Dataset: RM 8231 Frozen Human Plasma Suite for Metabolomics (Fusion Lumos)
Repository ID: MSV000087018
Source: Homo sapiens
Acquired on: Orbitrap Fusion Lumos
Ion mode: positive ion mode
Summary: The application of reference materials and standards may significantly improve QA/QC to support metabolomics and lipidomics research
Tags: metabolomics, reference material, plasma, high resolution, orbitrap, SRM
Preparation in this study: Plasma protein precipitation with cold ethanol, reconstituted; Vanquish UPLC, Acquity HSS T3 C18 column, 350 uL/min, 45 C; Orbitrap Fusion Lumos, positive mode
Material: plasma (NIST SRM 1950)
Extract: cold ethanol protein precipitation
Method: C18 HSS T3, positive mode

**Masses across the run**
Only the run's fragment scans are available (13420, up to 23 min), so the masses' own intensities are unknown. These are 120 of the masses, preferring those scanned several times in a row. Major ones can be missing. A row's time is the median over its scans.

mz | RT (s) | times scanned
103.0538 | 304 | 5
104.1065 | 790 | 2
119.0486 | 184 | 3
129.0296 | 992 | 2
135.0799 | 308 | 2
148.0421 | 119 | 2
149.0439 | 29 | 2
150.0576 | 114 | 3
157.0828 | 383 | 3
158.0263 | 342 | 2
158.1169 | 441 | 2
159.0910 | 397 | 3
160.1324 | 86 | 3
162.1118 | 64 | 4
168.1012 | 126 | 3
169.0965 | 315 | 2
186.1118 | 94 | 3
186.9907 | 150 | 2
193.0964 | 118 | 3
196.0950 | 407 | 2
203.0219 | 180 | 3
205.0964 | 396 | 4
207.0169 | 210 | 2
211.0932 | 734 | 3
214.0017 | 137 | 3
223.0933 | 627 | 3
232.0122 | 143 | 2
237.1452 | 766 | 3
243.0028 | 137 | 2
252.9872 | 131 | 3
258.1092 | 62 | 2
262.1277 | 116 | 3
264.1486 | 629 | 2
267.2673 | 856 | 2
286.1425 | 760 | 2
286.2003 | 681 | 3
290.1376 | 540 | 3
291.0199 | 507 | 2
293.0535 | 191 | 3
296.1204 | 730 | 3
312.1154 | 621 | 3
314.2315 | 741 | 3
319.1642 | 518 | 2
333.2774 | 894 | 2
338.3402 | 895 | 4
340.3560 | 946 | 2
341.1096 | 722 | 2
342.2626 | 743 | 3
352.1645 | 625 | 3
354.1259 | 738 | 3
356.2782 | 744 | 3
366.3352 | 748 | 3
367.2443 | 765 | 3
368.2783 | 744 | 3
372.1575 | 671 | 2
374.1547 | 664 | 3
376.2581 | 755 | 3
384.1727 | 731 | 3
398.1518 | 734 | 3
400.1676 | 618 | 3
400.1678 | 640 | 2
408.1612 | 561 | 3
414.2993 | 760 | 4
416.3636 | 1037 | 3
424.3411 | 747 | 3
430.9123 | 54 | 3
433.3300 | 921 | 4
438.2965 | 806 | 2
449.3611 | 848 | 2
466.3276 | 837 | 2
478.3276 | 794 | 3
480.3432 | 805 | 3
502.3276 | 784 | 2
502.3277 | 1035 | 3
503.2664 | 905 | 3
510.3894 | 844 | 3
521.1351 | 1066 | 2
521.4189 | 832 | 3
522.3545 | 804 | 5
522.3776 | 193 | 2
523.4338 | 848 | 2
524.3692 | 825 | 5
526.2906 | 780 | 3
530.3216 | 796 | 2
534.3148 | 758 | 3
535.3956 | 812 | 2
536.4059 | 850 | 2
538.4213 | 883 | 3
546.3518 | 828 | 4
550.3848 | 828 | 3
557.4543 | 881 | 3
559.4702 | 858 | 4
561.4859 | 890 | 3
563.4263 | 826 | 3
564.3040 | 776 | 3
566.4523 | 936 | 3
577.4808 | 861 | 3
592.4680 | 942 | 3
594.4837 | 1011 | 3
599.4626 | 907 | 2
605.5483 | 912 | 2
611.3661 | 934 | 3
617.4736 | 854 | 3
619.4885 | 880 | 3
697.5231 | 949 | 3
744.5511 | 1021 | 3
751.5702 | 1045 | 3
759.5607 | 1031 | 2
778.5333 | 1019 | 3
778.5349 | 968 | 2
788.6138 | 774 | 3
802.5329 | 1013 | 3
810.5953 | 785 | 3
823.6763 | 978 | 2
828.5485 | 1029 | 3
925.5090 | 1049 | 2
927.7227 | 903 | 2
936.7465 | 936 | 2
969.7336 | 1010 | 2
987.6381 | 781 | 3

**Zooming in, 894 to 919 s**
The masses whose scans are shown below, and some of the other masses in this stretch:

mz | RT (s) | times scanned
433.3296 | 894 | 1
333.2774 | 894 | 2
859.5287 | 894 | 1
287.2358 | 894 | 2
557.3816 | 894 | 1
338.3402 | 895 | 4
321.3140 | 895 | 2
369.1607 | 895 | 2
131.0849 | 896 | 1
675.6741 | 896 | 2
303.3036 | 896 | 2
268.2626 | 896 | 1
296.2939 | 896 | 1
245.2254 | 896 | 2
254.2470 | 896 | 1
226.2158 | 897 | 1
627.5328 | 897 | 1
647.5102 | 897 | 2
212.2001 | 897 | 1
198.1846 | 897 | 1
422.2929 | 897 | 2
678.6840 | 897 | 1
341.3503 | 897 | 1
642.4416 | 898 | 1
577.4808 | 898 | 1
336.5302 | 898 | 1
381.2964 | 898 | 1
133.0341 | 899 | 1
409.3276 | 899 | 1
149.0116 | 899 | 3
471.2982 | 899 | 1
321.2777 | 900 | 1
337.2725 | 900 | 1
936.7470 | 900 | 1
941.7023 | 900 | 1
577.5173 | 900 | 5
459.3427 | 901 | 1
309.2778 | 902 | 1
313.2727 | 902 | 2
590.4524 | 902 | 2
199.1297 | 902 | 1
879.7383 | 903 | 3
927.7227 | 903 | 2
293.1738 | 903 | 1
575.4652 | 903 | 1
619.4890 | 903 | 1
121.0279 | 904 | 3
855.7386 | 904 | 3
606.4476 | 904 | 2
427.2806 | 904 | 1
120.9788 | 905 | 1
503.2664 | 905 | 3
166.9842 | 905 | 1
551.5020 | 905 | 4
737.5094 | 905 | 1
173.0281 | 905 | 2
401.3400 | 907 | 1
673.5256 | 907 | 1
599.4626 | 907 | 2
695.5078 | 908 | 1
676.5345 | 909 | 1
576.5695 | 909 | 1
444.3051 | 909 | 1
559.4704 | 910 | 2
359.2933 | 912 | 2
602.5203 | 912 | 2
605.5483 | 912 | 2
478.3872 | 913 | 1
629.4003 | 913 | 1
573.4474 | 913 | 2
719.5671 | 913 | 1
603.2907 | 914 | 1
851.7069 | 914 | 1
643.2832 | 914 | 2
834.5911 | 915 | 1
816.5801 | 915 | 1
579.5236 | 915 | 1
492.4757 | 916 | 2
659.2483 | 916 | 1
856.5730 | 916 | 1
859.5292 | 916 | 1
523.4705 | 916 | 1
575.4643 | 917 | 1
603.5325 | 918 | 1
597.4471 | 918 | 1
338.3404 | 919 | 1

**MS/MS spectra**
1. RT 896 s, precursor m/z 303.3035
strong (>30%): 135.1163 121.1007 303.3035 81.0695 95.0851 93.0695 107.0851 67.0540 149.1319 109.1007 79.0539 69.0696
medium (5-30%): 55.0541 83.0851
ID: Ion formula C22H39+; adduct and structure open. Possibly formed in the source. (p = 0.98).
Peak assignments:
- 303.3035 = precursor
- 149.1319 = C11H17+
- 135.1163 = C10H15+
- 121.1007 = C9H13+
- 109.1007 = C8H13+
- 107.0851 = C8H11+
- 95.0851 = C7H11+
- 93.0695 = C7H9+
- 83.0851 = C6H11+
- 81.0695 = C6H9+
- 79.0539 = C6H7+
- 69.0696 = C5H9+
- 67.0540 = C5H7+
- 55.0541 = C4H7+

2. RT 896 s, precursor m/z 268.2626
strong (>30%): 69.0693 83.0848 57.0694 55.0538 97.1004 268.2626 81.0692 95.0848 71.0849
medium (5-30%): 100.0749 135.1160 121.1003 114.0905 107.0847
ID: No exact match. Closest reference: FA 18:1 amide ([M+H]+ 282.2791), shifted by -14.0157 (-CH2). Likely C17H33NO, observed as [M+H]+. Suggests one CH2 fewer (demethylated form or lower homolog).
Peak assignments:
- 268.2626 = precursor
- 135.1160 = C10H15+
- 121.1003 = C9H13+
- 114.0905 = C6H12NO+
- 107.0847 = C8H11+
- 100.0749 = C5H10NO+
- 97.1004 = C7H13+
- 95.0848 = C7H11+
- 83.0848 = C6H11+
- 81.0692 = C6H9+
- 71.0849 = C5H11+
- 69.0693 = C5H9+
- 57.0694 = C4H9+
- 55.0538 = C4H7+

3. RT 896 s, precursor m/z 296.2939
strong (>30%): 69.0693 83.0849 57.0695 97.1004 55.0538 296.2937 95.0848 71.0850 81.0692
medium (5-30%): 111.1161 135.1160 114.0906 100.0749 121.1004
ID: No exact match. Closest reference: FA 18:1 amide ([M+H]+ 282.2791), shifted by +14.0157 (+CH2). That gives C19H37NO ([M+H]+). Probably one more CH2 (methylated form or homolog); the site is not known.
Peak assignments:
- 296.2937 = precursor
- 135.1160 = C10H15+
- 121.1004 = C9H13+
- 114.0906 = C6H12NO+
- 111.1161 = C8H15+
- 100.0749 = C5H10NO+
- 97.1004 = C7H13+
- 95.0848 = C7H11+
- 83.0849 = C6H11+
- 81.0692 = C6H9+
- 71.0850 = C5H11+
- 69.0693 = C5H9+
- 57.0695 = C4H9+
- 55.0538 = C4H7+

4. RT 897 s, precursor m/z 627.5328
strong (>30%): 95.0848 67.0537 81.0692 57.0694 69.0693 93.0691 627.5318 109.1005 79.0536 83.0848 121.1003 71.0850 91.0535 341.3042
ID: Ion C41H71O4+, likely [M+H-H2O]+ of C41H72O5; structure open. (p = 0.86). Class: Glycerolipids.
Peak assignments:
- 627.5318 = precursor
- 121.1003 = C9H13+
- 109.1005 = C8H13+
- 95.0848 = C7H11+
- 93.0691 = C7H9+
- 91.0535 = C7H7+
- 83.0848 = C6H11+
- 81.0692 = C6H9+
- 79.0536 = C6H7+
- 71.0850 = C5H11+
- 69.0693 = C5H9+
- 67.0537 = C5H7+
- 57.0694 = C4H9+

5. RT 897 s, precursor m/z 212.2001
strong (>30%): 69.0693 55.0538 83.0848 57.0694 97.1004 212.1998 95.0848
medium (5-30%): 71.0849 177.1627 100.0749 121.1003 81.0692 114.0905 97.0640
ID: Ion formula C13H26NO+; adduct and structure open. (p = 1.00).
Peak assignments:
- 212.1998 = precursor
- 177.1627 = C13H21+ loss of H2O + NH3
- 114.0905 = C6H12NO+ loss of C7H14
- 100.0749 = C5H10NO+
- 97.1004 = C7H13+
- 97.0640 = C6H9O+
- 95.0848 = C7H11+
- 83.0848 = C6H11+
- 81.0692 = C6H9+
- 71.0849 = C5H11+
- 69.0693 = C5H9+
- 57.0694 = C4H9+
- 55.0538 = C4H7+

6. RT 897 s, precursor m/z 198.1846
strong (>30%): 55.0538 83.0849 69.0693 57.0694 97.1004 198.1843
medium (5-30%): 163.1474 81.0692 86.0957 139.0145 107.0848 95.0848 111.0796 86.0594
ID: Ion formula C12H24NO+; adduct and structure open. (p = 1.00).
Ranked candidates for C12H23NO [M+H]+:
- Azacyclotridecan-2-one, O=C1CCCCCCCCCCCN1 44%
- something else 56%
Peak assignments:
- 198.1843 = precursor
- 163.1474 = C12H19+ loss of H2O + NH3
- 111.0796 = C7H11O+ loss of C5H13N
- 107.0848 = C8H11+
- 97.1004 = C7H13+
- 95.0848 = C7H11+
- 86.0957 = C5H12N+
- 86.0594 = C4H8NO+
- 83.0849 = C6H11+
- 81.0692 = C6H9+
- 69.0693 = C5H9+
- 57.0694 = C4H9+
- 55.0538 = C4H7+

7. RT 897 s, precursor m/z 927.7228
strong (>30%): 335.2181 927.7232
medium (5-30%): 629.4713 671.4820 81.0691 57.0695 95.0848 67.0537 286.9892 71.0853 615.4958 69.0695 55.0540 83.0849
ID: Tentative composition C55H100NaO9+.
Peak assignments:
- 927.7232 = precursor
- 671.4820 = C39H68NaO7+
- 615.4958 = C39H67O5+
- 95.0848 = C7H11+
- 83.0849 = C6H11+
- 81.0691 = C6H9+
- 71.0853 = C5H11+
- 69.0695 = C5H9+
- 67.0537 = C5H7+
- 57.0695 = C4H9+
- 55.0540 = C4H7+

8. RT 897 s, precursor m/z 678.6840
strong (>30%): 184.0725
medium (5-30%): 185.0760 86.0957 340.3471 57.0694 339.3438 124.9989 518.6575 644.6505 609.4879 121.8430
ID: Fragments with one fitting formula: 86.0957 C5H12N+, 57.0694 C4H9+.

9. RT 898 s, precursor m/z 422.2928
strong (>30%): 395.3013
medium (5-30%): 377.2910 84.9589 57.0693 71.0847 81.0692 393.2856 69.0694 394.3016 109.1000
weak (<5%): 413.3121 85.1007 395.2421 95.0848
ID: Fragments with one fitting formula: 109.1000 C8H13+, 81.0692 C6H9+, 71.0847 C5H11+, 69.0694 C5H9+, 57.0693 C4H9+.

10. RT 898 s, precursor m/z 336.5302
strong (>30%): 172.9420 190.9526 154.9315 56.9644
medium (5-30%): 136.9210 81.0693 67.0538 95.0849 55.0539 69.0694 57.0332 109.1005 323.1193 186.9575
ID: Fragments with one fitting formula: 109.1005 C8H13+, 95.0849 C7H11+, 81.0693 C6H9+, 69.0694 C5H9+, 67.0538 C5H7+, 57.0332 C3H5O+, 55.0539 C4H7+.

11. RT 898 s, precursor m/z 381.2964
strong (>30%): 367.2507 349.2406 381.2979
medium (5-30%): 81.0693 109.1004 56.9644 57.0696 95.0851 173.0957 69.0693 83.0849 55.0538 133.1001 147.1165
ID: Fragments with one fitting formula: 133.1001 C10H13+, 109.1004 C8H13+, 95.0851 C7H11+, 83.0849 C6H11+, 81.0693 C6H9+, 69.0693 C5H9+, 57.0696 C4H9+, 55.0538 C4H7+.

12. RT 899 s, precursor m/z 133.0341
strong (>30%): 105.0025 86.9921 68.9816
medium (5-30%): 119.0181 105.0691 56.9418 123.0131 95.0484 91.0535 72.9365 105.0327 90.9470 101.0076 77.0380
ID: Reads as magnesium adduct ion (MgC3H9O4+). (p = 0.97)

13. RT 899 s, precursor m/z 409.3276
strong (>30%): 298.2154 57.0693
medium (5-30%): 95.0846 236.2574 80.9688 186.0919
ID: Fragments with one fitting formula: 95.0846 C7H11+, 57.0693 C4H9+.

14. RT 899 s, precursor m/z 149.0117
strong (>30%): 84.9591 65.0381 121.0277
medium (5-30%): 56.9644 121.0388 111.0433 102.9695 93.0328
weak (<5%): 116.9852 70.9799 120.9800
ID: Reads as calcium adduct ion (CaC3H9O4+). This scan alone may not settle the call. (p = 0.94)

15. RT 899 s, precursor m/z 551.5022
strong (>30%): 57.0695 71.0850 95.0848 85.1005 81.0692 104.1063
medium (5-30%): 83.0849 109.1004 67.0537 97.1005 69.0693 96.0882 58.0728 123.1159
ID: Tentative composition C35H67O4+.
Peak assignments:
- 123.1159 = C9H15+
- 109.1004 = C8H13+
- 97.1005 = C7H13+
- 95.0848 = C7H11+
- 85.1005 = C6H13+
- 83.0849 = C6H11+
- 81.0692 = C6H9+
- 71.0850 = C5H11+
- 69.0693 = C5H9+
- 67.0537 = C5H7+
- 57.0695 = C4H9+

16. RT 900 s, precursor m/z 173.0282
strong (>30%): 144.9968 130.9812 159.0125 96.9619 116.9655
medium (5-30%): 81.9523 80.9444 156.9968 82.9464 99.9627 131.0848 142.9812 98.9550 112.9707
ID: Likely inorganic or metal-containing ion. This scan alone may not settle the call. (p = 0.78)

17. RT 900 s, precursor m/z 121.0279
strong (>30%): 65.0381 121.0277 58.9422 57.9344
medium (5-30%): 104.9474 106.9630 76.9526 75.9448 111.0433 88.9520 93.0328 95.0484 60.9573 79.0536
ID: [M+H-H2O]+ of C7H6O3; best candidate, uncertain: Salicylic acid, O=C(O)c1ccccc1O. Much of the strong signal is not assigned to this ion.

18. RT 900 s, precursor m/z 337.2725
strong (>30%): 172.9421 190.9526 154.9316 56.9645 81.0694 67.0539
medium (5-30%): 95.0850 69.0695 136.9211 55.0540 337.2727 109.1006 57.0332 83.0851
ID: Ion formula C21H37O3+; adduct and structure open. Much of the strong signal is not assigned to this ion.

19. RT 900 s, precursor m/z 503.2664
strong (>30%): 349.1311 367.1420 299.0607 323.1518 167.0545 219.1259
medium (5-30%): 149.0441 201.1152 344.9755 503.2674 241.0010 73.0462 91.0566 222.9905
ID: Likely siloxane background ion. This scan alone may not settle the call. (p = 0.78)

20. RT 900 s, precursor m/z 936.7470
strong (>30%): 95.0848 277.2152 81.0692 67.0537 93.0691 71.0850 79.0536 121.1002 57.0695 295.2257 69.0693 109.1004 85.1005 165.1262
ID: Tentative composition C55H102NO10+. (p = 0.56).
Peak assignments:
- 295.2257 = C18H31O3+
- 277.2152 = C18H29O2+
- 165.1262 = C11H17O+
- 121.1002 = C9H13+
- 109.1004 = C8H13+
- 95.0848 = C7H11+
- 93.0691 = C7H9+
- 85.1005 = C6H13+
- 81.0692 = C6H9+
- 79.0536 = C6H7+
- 71.0850 = C5H11+
- 69.0693 = C5H9+
- 67.0537 = C5H7+
- 57.0695 = C4H9+

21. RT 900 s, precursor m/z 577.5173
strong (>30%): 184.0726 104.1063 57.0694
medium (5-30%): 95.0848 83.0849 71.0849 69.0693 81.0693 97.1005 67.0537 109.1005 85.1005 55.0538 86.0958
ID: Fragments with one fitting formula: 109.1005 C8H13+, 104.1063 C5H14NO+, 97.1005 C7H13+, 95.0848 C7H11+, 86.0958 C5H12N+, 85.1005 C6H13+, 83.0849 C6H11+, 81.0693 C6H9+, 71.0849 C5H11+, 69.0693 C5H9+, 67.0537 C5H7+, 57.0694 C4H9+, 55.0538 C4H7+. Often a marker: 104.1063 (choline); isomers are possible.

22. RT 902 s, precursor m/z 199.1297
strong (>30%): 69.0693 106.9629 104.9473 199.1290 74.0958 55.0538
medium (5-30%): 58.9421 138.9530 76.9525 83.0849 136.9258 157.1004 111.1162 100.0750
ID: Fragments with one fitting formula: 74.0958 C4H12N+.

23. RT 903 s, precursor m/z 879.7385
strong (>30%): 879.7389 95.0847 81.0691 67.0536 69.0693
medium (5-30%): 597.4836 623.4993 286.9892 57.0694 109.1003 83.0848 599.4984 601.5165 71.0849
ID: Ion C55H100NaO6+, likely [M+Na]+ of C55H100O6; structure open. (p = 0.90). Class: Glycerolipids.
Peak assignments:
- 879.7389 = precursor
- 601.5165 = C39H69O4+
- 597.4836 = C39H65O4+
- 109.1003 = C8H13+
- 95.0847 = C7H11+
- 83.0848 = C6H11+
- 81.0691 = C6H9+
- 71.0849 = C5H11+
- 69.0693 = C5H9+
- 67.0536 = C5H7+
- 57.0694 = C4H9+

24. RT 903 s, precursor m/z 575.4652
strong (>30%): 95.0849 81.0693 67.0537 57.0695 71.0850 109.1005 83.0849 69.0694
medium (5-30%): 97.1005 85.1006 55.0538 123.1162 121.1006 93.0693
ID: Tentative composition C36H63O5+. (p = 0.86).
Peak assignments:
- 123.1162 = C9H15+
- 121.1006 = C9H13+
- 109.1005 = C8H13+
- 97.1005 = C7H13+
- 95.0849 = C7H11+
- 93.0693 = C7H9+
- 85.1006 = C6H13+
- 83.0849 = C6H11+
- 81.0693 = C6H9+
- 71.0850 = C5H11+
- 69.0694 = C5H9+
- 67.0537 = C5H7+
- 57.0695 = C4H9+
- 55.0538 = C4H7+

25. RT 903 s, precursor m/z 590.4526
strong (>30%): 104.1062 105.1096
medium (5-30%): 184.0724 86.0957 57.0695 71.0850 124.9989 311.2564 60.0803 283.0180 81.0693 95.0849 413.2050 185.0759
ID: Ion C32H65NO6P+, likely [M+H]+ of C32H64NO6P; structure open. This scan alone may not settle the call. (p = 0.86).
Peak assignments:
- 311.2564 = C19H35O3+
- 184.0724 = C5H15NO4P+
- 124.9989 = C2H6O4P+
- 104.1062 = C5H14NO+
- 95.0849 = C7H11+
- 86.0957 = C5H12N+
- 81.0693 = C6H9+
- 71.0850 = C5H11+
- 60.0803 = C3H10N+
- 57.0695 = C4H9+

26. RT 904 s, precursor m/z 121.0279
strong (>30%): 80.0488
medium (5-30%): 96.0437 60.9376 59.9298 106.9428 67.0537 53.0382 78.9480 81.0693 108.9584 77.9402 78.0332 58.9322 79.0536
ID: Tentative composition C7H5O2+. This scan alone may not settle the call. Much of the strong signal is not assigned to this ion.

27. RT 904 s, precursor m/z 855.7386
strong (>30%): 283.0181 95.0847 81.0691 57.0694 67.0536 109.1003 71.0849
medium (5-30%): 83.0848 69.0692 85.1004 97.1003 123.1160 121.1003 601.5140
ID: Fragments with one fitting formula: 123.1160 C9H15+, 121.1003 C9H13+, 109.1003 C8H13+, 97.1003 C7H13+, 95.0847 C7H11+, 85.1004 C6H13+, 83.0848 C6H11+, 81.0691 C6H9+, 71.0849 C5H11+, 69.0692 C5H9+, 67.0536 C5H7+, 57.0694 C4H9+.

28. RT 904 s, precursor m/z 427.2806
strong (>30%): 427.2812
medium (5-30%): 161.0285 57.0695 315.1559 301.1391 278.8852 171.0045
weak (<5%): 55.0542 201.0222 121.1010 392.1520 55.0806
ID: Ion formula C25H40NaO4+; adduct and structure open. Another ion of the same compound would help confirm this.

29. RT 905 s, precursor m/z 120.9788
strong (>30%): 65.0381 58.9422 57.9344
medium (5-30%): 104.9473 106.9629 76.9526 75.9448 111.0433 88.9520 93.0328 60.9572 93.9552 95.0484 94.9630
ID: Likely inorganic or metal-containing ion. This scan alone may not settle the call. (p = 0.78)

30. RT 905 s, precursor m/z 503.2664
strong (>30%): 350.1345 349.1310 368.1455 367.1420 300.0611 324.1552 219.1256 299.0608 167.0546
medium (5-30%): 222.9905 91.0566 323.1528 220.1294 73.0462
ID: Not annotated.

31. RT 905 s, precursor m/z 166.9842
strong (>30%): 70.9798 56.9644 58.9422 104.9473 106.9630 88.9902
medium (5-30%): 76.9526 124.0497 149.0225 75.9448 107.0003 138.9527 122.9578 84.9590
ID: Likely inorganic or metal-containing ion. (p = 0.80)

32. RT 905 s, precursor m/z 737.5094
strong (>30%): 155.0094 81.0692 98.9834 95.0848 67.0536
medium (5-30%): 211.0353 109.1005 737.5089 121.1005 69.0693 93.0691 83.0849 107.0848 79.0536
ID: Formula candidates: C42H74O8P+ 0.71. The first would be C42H73O8P as [M+H]+. Under C42H74O8P+: fragments: 211.0353 C6H12O6P+, 155.0094 C3H8O5P+, 121.1005 C9H13+, 109.1005 C8H13+, 107.0848 C8H11+, 98.9834 H4O4P+, 95.0848 C7H11+, 93.0691 C7H9+, 83.0849 C6H11+, 81.0692 C6H9+, 79.0536 C6H7+, 69.0693 C5H9+, 67.0536 C5H7+.

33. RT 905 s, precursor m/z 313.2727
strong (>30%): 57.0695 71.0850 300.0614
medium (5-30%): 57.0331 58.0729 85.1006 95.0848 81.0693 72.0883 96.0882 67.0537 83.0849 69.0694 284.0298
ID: Likely the lipid MG 16:0 (C19H38O4, [M+H-H2O]+). (p = 0.89).
Peak assignments:
- 95.0848 = C7H11+
- 85.1006 = C6H13+
- 83.0849 = C6H11+
- 81.0693 = C6H9+
- 71.0850 = C5H11+
- 69.0694 = C5H9+
- 67.0537 = C5H7+
- 57.0695 = C4H9+
- 57.0331 = C3H5O+

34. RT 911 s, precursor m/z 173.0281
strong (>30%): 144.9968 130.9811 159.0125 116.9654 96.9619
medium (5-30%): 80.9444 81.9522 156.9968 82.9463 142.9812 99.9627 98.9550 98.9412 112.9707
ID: Likely inorganic or metal-containing ion. This scan alone may not settle the call. (p = 0.78)

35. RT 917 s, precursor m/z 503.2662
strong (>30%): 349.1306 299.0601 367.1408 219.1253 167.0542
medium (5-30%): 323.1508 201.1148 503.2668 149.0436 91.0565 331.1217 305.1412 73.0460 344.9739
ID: Fragments with one fitting formula: 149.0436 C5H9O5+.

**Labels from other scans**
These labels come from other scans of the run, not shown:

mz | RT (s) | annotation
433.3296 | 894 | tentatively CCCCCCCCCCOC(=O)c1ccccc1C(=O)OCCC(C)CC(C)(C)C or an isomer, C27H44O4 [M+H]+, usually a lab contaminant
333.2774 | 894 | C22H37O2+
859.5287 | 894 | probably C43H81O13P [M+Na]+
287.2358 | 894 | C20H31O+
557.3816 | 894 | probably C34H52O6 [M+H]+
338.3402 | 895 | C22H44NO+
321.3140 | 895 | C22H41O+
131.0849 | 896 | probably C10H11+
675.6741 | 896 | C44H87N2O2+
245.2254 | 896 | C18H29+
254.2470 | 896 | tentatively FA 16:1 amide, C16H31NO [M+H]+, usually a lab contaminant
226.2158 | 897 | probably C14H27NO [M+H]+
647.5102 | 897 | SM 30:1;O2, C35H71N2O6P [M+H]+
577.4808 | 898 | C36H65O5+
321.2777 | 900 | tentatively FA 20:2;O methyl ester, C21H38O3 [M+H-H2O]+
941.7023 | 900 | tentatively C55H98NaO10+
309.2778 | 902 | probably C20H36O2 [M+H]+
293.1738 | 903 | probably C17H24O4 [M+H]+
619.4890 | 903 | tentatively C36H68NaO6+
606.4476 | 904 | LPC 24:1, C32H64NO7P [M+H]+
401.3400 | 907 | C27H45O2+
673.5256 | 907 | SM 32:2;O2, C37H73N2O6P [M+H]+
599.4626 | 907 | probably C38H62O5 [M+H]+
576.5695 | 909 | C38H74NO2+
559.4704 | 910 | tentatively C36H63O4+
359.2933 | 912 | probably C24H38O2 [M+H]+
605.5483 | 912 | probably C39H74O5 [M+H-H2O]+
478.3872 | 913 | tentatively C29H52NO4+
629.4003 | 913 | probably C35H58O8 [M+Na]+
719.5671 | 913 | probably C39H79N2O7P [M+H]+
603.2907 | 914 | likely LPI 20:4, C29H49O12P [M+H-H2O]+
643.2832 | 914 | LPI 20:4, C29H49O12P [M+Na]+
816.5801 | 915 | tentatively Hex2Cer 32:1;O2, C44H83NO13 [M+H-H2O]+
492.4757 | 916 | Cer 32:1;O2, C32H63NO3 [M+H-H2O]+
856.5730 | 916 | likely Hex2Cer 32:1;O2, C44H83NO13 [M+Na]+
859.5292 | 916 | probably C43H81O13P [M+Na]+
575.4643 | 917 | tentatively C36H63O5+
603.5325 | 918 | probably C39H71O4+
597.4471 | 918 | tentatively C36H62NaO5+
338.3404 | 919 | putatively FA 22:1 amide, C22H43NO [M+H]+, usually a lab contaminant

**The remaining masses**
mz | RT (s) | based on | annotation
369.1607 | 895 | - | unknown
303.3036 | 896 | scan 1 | C22H39+
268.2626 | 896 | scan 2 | probably C17H33NO [M+H]+
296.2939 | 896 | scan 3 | probably C19H37NO [M+H]+
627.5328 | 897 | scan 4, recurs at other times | probably C41H72O5 [M+H-H2O]+ (perhaps background, or a peak's tail)
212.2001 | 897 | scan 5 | C13H26NO+
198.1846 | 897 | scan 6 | C12H24NO+
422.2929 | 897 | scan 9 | unknown
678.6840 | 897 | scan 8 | unknown
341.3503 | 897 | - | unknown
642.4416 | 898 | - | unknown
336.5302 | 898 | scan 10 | unknown
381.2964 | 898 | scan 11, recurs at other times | unknown (perhaps background, or a peak's tail)
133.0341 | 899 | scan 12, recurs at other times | probably a magnesium adduct ion (perhaps background, or a peak's tail)
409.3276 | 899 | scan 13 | unknown
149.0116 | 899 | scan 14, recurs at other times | probably a calcium adduct ion (perhaps background, or a peak's tail)
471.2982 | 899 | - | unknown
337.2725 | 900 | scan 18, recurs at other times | probably C21H37O3+ (the spectrum may be mixed) (perhaps background, or a peak's tail)
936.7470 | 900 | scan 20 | tentatively C55H102NO10+
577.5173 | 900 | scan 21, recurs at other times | unknown (perhaps background, or a peak's tail)
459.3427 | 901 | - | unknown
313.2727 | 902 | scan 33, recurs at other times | likely MG 16:0, C19H38O4 [M+H-H2O]+ (perhaps background, or a peak's tail)
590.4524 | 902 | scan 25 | probably C32H64NO6P [M+H]+
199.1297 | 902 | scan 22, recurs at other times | unknown (perhaps background, or a peak's tail)
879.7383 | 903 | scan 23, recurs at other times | probably C55H100O6 [M+Na]+ (perhaps background, or a peak's tail)
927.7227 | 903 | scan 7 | tentatively C55H100NaO9+
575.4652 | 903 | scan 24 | tentatively C36H63O5+
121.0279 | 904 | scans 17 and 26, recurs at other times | tentatively Salicylic acid, C7H6O3 [M+H-H2O]+ (the spectrum may be mixed) (perhaps background, or a peak's tail)
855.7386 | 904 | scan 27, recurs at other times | unknown (perhaps background, or a peak's tail)
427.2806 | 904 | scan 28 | probably C25H40NaO4+
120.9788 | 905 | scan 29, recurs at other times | probably an inorganic or metal-containing ion (perhaps background, or a peak's tail)
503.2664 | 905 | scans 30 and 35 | unknown
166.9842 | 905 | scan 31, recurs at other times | probably an inorganic or metal-containing ion (perhaps background, or a peak's tail)
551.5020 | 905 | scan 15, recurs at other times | tentatively C35H67O4+ (perhaps background, or a peak's tail)
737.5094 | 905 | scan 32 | unknown
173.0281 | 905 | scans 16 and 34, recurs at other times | probably an inorganic or metal-containing ion (perhaps background, or a peak's tail)
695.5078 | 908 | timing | probably [M+Na]+ of the molecule that gives 673.5256 (SM 32:2;O2)
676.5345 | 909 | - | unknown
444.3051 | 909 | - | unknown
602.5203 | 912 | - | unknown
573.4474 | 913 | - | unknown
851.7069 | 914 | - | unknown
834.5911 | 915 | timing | probably [M+H]+ of the molecule that gives 856.5730 (likely Hex2Cer 32:1;O2)
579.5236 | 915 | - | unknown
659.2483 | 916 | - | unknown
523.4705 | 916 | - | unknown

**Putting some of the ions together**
- At 907 s, 2 masses probably come from one molecule, SM 32:2;O2 (C37H73N2O6P): 673.5256 [M+H]+ and 695.5078 [M+Na]+.
- At 916 s, 2 masses probably come from one molecule, likely Hex2Cer 32:1;O2 (C44H83NO13): 856.5730 [M+Na]+ and 834.5911 [M+H]+.